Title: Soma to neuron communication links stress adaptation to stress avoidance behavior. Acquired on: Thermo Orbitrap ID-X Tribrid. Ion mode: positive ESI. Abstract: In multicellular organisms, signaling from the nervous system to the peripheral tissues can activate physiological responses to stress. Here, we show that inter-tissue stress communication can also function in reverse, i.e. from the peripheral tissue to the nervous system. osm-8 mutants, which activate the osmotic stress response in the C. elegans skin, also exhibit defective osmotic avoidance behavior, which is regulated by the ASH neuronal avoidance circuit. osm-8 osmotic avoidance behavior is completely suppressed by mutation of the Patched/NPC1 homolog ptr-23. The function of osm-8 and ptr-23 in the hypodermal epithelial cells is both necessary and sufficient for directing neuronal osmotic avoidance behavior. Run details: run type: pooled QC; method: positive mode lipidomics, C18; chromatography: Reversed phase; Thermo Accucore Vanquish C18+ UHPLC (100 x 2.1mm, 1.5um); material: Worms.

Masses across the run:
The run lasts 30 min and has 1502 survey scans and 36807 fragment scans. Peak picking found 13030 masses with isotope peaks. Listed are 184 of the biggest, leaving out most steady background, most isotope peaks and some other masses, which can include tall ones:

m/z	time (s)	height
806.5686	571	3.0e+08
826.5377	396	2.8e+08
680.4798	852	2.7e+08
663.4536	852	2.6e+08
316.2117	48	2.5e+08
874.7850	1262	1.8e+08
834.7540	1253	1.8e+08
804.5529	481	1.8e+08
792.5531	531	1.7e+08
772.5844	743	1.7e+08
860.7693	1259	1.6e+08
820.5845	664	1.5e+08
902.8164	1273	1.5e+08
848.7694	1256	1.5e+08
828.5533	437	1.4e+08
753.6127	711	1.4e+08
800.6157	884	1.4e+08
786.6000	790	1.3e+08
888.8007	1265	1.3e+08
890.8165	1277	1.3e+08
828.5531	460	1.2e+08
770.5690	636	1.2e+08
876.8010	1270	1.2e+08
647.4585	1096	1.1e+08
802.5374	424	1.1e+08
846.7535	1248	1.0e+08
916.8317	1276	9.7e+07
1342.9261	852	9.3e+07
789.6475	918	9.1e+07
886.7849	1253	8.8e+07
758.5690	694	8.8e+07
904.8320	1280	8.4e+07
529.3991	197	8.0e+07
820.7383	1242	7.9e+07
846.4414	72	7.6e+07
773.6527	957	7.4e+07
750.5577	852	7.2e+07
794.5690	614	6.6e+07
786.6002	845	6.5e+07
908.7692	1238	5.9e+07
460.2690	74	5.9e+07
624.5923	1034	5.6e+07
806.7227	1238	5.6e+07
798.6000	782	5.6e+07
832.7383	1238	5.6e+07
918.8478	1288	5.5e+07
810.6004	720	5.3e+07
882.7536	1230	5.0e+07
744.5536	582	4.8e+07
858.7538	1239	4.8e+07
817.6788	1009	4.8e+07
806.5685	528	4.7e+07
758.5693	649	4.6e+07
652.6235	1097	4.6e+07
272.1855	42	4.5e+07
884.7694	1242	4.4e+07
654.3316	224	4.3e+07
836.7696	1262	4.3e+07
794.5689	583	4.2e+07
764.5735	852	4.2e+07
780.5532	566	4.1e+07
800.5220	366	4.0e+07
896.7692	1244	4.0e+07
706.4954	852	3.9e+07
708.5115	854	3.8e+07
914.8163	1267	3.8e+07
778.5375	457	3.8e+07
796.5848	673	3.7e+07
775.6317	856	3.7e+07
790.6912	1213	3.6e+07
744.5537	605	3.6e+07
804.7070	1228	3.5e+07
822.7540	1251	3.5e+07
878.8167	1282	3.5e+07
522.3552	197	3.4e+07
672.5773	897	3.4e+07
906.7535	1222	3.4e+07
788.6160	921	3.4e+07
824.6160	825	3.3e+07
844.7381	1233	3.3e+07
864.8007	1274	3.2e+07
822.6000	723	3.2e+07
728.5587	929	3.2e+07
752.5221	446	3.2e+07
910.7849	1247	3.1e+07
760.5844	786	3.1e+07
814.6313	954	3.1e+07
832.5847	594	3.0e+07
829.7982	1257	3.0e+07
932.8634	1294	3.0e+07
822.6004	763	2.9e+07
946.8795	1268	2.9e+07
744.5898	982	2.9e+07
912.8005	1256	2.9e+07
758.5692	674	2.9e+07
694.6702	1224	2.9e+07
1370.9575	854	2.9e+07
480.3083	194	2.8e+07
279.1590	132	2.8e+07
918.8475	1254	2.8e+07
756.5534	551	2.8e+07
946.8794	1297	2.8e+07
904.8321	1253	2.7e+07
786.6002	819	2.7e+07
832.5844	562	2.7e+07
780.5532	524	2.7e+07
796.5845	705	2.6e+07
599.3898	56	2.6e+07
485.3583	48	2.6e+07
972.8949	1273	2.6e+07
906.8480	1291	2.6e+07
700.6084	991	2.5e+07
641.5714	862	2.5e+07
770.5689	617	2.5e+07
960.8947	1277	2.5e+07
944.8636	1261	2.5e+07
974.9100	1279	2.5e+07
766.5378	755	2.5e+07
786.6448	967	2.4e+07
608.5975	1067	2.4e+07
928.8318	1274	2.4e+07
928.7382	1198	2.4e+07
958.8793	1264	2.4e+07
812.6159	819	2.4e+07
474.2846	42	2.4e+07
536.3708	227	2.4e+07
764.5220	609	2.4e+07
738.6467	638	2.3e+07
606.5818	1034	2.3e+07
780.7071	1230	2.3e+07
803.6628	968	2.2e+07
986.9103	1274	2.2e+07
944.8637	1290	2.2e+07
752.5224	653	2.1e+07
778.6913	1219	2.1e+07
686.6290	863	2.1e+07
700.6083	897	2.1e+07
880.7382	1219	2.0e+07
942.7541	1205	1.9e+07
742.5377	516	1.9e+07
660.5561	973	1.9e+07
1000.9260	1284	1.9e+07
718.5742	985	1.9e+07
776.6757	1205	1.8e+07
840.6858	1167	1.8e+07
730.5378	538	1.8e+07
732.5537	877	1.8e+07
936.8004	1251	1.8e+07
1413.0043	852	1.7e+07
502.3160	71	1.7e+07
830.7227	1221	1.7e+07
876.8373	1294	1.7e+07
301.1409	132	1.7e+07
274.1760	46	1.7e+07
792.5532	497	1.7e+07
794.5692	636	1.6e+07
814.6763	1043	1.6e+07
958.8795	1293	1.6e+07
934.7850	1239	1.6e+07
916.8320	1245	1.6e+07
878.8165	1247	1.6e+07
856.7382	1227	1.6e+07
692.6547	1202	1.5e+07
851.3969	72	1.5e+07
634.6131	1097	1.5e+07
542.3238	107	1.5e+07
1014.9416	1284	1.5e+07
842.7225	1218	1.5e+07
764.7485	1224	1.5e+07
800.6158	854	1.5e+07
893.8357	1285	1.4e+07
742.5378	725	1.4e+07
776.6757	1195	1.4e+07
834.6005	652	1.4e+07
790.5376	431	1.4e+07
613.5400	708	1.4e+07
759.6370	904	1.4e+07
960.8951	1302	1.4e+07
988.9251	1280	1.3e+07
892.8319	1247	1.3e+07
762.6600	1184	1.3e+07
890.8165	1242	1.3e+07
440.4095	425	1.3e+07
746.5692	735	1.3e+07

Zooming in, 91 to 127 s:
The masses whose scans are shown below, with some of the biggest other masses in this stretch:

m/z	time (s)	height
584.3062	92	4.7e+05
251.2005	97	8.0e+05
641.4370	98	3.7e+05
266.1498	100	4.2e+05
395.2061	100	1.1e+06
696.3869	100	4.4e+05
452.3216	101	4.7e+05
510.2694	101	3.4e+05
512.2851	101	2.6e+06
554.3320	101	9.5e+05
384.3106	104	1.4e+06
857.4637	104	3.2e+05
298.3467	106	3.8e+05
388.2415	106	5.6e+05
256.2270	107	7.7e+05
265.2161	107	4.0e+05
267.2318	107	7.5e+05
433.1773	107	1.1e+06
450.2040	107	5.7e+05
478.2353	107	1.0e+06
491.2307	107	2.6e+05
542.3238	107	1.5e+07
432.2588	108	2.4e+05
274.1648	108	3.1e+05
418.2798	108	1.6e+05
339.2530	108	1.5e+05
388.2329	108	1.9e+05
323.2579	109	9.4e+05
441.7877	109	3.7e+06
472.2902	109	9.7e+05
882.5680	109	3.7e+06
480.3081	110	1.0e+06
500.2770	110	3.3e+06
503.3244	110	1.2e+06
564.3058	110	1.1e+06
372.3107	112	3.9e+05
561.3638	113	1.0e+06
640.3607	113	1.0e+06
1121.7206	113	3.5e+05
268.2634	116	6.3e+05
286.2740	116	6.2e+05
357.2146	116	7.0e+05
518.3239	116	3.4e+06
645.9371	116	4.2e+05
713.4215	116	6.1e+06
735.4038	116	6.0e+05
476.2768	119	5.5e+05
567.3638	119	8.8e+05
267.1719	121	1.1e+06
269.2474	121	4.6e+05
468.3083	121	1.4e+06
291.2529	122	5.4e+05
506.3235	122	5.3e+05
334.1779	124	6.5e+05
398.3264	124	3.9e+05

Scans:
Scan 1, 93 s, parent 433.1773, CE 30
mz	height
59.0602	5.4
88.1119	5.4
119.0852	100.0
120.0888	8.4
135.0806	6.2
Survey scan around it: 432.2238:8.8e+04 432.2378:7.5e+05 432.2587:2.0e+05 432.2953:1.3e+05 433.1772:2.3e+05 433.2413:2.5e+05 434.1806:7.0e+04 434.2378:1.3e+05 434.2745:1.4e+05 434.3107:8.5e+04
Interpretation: Small ions: 135.0806 C9H11O+, 119.0852 C9H11+, 88.1119 C5H14N+, 59.0602 C2H7N2+. The spectrum may be mixed.

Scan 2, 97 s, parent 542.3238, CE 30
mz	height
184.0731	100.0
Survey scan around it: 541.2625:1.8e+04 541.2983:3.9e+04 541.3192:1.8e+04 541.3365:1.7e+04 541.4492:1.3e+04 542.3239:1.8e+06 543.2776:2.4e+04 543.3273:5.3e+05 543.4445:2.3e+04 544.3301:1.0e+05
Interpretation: Composition C28H49NO7P+; not identified further. Class: Glycerophospholipids.
Peak assignments: 184.0731 = C5H15NO4P+

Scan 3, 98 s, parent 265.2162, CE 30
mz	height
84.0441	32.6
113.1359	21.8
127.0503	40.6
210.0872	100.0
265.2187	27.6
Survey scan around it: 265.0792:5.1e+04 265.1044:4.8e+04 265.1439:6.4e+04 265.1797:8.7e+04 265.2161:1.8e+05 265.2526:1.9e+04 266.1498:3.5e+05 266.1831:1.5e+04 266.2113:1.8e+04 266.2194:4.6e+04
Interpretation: Ion formula probably C17H29O2+. This scan alone may not settle the call. Some main peaks are unassigned, so the spectrum may be mixed. The spectrum may be mixed.

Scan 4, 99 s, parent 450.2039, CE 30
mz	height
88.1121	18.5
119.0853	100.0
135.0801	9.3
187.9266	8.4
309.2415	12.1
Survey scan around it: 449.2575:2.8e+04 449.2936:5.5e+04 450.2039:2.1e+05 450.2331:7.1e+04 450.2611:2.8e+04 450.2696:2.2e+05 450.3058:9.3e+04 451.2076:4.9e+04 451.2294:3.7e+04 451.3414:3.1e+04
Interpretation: Formula candidates: C23H33NO6P+ 0.53; C24H33ClNO5+ 0.08. Assuming C23H33NO6P+: fragments: 135.0801 C9H11O+, 119.0853 C9H11+, 88.1121 C5H14N+. The spectrum may be mixed.

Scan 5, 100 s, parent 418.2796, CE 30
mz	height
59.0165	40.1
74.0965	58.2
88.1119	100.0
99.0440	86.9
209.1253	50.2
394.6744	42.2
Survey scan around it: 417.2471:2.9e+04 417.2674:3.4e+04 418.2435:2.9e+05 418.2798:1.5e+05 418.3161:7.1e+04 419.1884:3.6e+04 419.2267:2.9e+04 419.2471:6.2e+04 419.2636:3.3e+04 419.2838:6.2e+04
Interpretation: Composition C21H40NO7+; not identified further. This scan alone may not settle the call. The spectrum may be mixed.
Peak assignments: 74.0965 = C4H12N+; 88.1119 = C5H14N+; 99.0440 = C5H7O2+

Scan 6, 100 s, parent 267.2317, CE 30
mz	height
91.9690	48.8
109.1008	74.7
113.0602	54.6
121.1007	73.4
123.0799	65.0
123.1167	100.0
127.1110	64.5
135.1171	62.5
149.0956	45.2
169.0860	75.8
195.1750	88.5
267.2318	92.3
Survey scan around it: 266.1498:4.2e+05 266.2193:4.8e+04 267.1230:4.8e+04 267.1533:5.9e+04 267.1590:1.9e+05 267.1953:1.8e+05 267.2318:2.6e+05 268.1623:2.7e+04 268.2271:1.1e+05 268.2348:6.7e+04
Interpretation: Composition C17H31O2+; not identified further. This scan alone may not settle the call. The spectrum may be mixed.
Candidates for C17H30O2 [M+H]+, with the chance of each: Hydroprene, CCOC(=O)C=C(C)C=CCC(C)CCCC(C)C: 31%; CC(C)C1OCC(C)C2(CC3CCC2(C)C3(C)C)O1: 4%; other: 65%
Peak assignments: 109.1008 = C8H13+; 113.0602 = C6H9O2+; 121.1007 = C9H13+; 123.0799 = C8H11O+; 123.1167 = C9H15+; 127.1110 = C8H15O+; 135.1171 = C10H15+; 267.2318 = precursor

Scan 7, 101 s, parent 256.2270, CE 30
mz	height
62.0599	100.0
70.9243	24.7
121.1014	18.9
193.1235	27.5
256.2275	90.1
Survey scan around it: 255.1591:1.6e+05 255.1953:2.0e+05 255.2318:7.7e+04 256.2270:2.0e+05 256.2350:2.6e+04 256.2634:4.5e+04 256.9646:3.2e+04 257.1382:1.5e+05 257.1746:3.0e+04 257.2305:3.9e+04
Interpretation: Ion formula probably C15H30NO2+.
Peak assignments: 62.0599 = C2H8NO+; 121.1014 = C9H13+; 256.2275 = precursor

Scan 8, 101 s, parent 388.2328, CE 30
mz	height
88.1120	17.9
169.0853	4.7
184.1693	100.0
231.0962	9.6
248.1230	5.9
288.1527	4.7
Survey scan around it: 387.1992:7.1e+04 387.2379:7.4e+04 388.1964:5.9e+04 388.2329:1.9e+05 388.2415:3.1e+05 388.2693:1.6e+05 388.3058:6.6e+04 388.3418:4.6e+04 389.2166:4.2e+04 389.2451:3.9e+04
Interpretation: Ion formula probably C19H34NO7+. This scan alone may not settle the call. The spectrum may be mixed.
Peak assignments: 88.1120 = C5H14N+; 169.0853 = C9H13O3+; 184.1693 = C11H22NO+

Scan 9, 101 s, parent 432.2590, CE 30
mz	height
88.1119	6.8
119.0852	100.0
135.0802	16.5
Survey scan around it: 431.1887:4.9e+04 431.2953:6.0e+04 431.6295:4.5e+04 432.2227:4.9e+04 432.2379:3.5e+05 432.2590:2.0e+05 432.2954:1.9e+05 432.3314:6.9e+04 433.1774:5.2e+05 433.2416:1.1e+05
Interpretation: Small ions: 135.0802 C9H11O+, 119.0852 C9H11+, 88.1119 C5H14N+. The spectrum may be mixed.

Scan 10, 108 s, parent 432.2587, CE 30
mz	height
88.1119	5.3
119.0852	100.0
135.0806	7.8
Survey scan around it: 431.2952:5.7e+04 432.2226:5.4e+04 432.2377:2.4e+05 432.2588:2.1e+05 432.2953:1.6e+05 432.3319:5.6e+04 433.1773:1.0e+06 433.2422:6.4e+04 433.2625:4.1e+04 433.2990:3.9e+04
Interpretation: Formula candidates: C21H38NO8+ 0.87. Assuming C21H38NO8+: assigned product ions: 135.0806 C9H11O+, 119.0852 C9H11+. The spectrum may be mixed.

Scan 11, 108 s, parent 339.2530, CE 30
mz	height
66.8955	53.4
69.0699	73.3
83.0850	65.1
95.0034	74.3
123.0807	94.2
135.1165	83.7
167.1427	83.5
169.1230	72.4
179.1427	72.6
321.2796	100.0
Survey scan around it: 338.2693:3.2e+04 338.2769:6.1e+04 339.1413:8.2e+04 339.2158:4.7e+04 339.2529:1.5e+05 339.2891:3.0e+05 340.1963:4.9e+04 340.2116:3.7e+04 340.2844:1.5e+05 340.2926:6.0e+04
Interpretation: Ion formula probably C20H35O4+. The spectrum may be mixed.
Peak assignments: 69.0699 = C5H9+; 83.0850 = C6H11+; 123.0807 = C8H11O+; 135.1165 = C10H15+; 167.1427 = C11H19O+; 179.1427 = C12H19O+

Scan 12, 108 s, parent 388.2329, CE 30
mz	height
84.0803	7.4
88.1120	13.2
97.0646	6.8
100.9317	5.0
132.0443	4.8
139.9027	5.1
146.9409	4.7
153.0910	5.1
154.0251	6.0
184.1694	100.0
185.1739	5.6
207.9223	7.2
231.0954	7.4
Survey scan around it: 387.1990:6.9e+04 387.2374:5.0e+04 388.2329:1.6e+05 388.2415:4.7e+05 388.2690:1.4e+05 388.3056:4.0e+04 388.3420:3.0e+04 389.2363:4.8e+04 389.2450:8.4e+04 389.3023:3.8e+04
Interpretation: Ion formula probably C19H34NO7+. This ion alone may not settle the call. The spectrum may be mixed.
Peak assignments: 84.0803 = C5H10N+; 88.1120 = C5H14N+; 97.0646 = C6H9O+; 132.0443 = C8H6NO+; 153.0910 = C9H13O2+; 184.1694 = C11H22NO+

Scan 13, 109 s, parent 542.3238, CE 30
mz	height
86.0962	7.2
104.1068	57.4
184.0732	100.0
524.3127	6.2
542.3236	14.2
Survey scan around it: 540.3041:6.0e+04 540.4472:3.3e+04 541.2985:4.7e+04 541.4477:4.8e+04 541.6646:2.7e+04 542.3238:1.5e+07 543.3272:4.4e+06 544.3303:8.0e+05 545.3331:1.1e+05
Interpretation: Lipid: LPC 20:5 (C28H48NO7P, [M+H]+).
Peak assignments: 86.0962 = C5H12N+; 104.1068 = C5H14NO+; 184.0732 = C5H15NO4P+; 524.3127 = C28H47NO6P+ (loss of H2O); 542.3236 = precursor

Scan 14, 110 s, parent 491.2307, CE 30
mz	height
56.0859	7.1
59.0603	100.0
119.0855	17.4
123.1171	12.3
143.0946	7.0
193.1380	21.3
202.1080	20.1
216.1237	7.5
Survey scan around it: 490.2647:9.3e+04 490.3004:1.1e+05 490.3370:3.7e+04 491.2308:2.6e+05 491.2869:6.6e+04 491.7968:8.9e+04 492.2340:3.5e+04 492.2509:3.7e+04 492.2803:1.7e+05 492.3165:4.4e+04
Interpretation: Small ions: 123.1171 C9H15+, 119.0855 C9H11+, 59.0603 C2H7N2+.

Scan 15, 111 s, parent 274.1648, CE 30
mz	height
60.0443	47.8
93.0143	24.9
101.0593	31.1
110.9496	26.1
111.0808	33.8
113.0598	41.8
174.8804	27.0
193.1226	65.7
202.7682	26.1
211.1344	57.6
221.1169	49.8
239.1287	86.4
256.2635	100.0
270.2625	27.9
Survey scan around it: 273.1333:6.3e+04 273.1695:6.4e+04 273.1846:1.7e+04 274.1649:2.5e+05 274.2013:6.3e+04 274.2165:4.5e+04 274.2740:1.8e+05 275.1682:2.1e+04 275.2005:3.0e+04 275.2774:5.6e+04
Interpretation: Composition C13H24NO5+; not identified further. This scan alone may not settle the call. The spectrum may be mixed.

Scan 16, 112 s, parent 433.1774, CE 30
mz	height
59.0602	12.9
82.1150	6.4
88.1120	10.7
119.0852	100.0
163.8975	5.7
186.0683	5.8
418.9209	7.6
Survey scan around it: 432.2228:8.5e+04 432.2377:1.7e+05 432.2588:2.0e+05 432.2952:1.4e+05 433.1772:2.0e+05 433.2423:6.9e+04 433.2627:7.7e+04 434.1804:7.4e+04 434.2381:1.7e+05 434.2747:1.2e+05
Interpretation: Small ions: 119.0852 C9H11+, 88.1120 C5H14N+, 59.0602 C2H7N2+. The spectrum may be mixed.

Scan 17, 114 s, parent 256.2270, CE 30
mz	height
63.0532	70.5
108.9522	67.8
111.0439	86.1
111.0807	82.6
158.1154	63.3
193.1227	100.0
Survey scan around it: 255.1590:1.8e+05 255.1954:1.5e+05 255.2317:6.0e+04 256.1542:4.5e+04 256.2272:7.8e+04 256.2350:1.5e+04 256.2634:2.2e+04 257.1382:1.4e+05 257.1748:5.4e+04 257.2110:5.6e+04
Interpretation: Ion formula probably C15H30NO2+. This scan alone may not settle the call. The spectrum may be mixed.

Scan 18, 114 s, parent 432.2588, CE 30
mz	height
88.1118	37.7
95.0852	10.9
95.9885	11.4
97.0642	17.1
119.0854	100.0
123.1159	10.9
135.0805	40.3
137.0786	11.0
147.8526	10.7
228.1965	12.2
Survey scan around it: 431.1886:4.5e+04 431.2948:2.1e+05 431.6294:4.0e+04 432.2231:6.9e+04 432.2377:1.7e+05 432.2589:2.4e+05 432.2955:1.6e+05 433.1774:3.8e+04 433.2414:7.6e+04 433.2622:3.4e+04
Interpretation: Formula candidates: C21H38NO8+ 0.81. Assuming C21H38NO8+: assigned product ions: 135.0805 C9H11O+, 123.1159 C9H15+, 119.0854 C9H11+, 97.0642 C6H9O+, 95.0852 C7H11+. The spectrum may be mixed.

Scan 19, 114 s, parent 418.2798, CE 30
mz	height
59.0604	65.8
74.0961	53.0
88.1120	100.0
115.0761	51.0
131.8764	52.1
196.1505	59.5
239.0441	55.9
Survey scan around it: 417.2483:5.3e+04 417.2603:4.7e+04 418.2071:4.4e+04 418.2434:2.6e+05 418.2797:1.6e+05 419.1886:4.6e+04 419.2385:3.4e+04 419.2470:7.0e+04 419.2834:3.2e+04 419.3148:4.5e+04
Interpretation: Ion formula probably C21H40NO7+. This scan alone may not settle the call. Some main peaks are unassigned, so the spectrum may be mixed. The spectrum may be mixed.

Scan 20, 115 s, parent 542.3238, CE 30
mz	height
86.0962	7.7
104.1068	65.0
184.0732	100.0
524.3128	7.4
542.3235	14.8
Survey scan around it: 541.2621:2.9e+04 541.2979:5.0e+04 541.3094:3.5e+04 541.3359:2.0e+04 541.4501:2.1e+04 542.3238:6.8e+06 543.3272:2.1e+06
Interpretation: Lipid: LPC 20:5 (C28H48NO7P, [M+H]+). The chain is known only by its carbons and double bonds.
Peak assignments: 86.0962 = C5H12N+; 104.1068 = C5H14NO+; 184.0732 = C5H15NO4P+; 524.3128 = C28H47NO6P+ (loss of H2O); 542.3235 = precursor

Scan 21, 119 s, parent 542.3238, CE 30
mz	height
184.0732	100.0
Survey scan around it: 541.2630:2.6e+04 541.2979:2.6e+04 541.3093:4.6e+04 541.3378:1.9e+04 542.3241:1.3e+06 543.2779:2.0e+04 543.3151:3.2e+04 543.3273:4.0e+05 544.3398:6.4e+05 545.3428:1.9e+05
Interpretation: Level 3: LPC 20:5 | C28H48NO7P | [M+H]+.
Peak assignments: 184.0732 = C5H15NO4P+

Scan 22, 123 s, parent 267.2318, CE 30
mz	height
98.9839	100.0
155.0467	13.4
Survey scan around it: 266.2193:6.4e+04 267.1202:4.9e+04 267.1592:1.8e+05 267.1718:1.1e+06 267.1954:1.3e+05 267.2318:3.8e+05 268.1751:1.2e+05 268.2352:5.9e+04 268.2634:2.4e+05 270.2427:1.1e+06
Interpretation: Ion formula probably C17H31O2+. This scan alone may not settle the call. Some main peaks are unassigned, so the spectrum may be mixed. The spectrum may be mixed.

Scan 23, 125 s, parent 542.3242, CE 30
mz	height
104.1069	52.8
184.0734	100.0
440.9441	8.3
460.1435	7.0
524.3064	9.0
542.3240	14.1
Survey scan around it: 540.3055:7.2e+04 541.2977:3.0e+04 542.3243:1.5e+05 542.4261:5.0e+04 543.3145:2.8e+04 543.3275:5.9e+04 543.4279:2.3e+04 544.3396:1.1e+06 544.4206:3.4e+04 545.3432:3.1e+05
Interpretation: Fragments are those of a lysophosphatidylcholine. Mass fits LPC 20:5, C28H48NO7P, as [M+H]+.
Peak assignments: 104.1069 = C5H14NO+; 184.0734 = C5H15NO4P+; 542.3240 = precursor

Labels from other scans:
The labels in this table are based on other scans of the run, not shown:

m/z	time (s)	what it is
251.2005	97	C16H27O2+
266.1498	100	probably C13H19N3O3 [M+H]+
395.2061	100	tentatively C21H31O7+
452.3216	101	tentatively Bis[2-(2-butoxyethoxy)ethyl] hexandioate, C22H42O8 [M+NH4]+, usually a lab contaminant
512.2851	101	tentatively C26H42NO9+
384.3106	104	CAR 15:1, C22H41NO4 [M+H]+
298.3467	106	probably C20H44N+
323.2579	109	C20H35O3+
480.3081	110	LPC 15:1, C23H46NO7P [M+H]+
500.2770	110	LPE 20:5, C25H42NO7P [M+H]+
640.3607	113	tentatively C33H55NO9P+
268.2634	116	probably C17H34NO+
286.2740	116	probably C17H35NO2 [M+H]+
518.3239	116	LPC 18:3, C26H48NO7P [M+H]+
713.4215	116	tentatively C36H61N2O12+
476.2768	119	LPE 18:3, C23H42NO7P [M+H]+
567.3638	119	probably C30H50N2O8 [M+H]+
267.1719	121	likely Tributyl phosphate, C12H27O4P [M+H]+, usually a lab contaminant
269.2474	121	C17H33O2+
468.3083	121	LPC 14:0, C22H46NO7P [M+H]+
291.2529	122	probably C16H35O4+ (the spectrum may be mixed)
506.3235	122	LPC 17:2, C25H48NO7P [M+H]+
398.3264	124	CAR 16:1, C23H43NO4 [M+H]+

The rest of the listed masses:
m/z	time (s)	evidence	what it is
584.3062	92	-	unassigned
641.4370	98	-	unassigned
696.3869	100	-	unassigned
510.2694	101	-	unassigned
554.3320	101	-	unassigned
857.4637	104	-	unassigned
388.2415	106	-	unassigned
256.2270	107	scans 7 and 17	tentatively C15H30NO2+
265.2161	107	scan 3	tentatively C17H29O2+ (the spectrum may be mixed)
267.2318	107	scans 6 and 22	probably C17H31O2+ (the spectrum may be mixed)
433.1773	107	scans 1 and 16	unassigned
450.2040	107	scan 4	unassigned
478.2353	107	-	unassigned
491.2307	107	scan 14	unassigned
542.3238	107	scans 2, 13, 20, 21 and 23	LPC 20:5, C28H48NO7P [M+H]+
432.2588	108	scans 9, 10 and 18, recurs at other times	unassigned (perhaps background, or a peak's tail)
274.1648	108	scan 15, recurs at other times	probably C13H24NO5+ (the spectrum may be mixed) (perhaps background, or a peak's tail)
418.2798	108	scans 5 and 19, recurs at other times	probably C21H40NO7+ (the spectrum may be mixed) (perhaps background, or a peak's tail)
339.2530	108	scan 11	tentatively C20H35O4+ (the spectrum may be mixed)
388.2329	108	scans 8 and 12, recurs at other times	tentatively C19H34NO7+ (the spectrum may be mixed) (perhaps background, or a peak's tail)
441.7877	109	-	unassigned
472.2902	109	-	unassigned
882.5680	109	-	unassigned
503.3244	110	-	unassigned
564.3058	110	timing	probably [M+Na]+ of the molecule that gives 542.3238 (LPC 20:5)
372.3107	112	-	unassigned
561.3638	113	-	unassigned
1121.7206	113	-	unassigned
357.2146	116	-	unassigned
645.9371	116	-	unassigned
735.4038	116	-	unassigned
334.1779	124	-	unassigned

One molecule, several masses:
- At 107 s, 2 masses probably come from one molecule, LPC 20:5 (C28H48NO7P): 542.3238 [M+H]+ and 564.3058 [M+Na]+.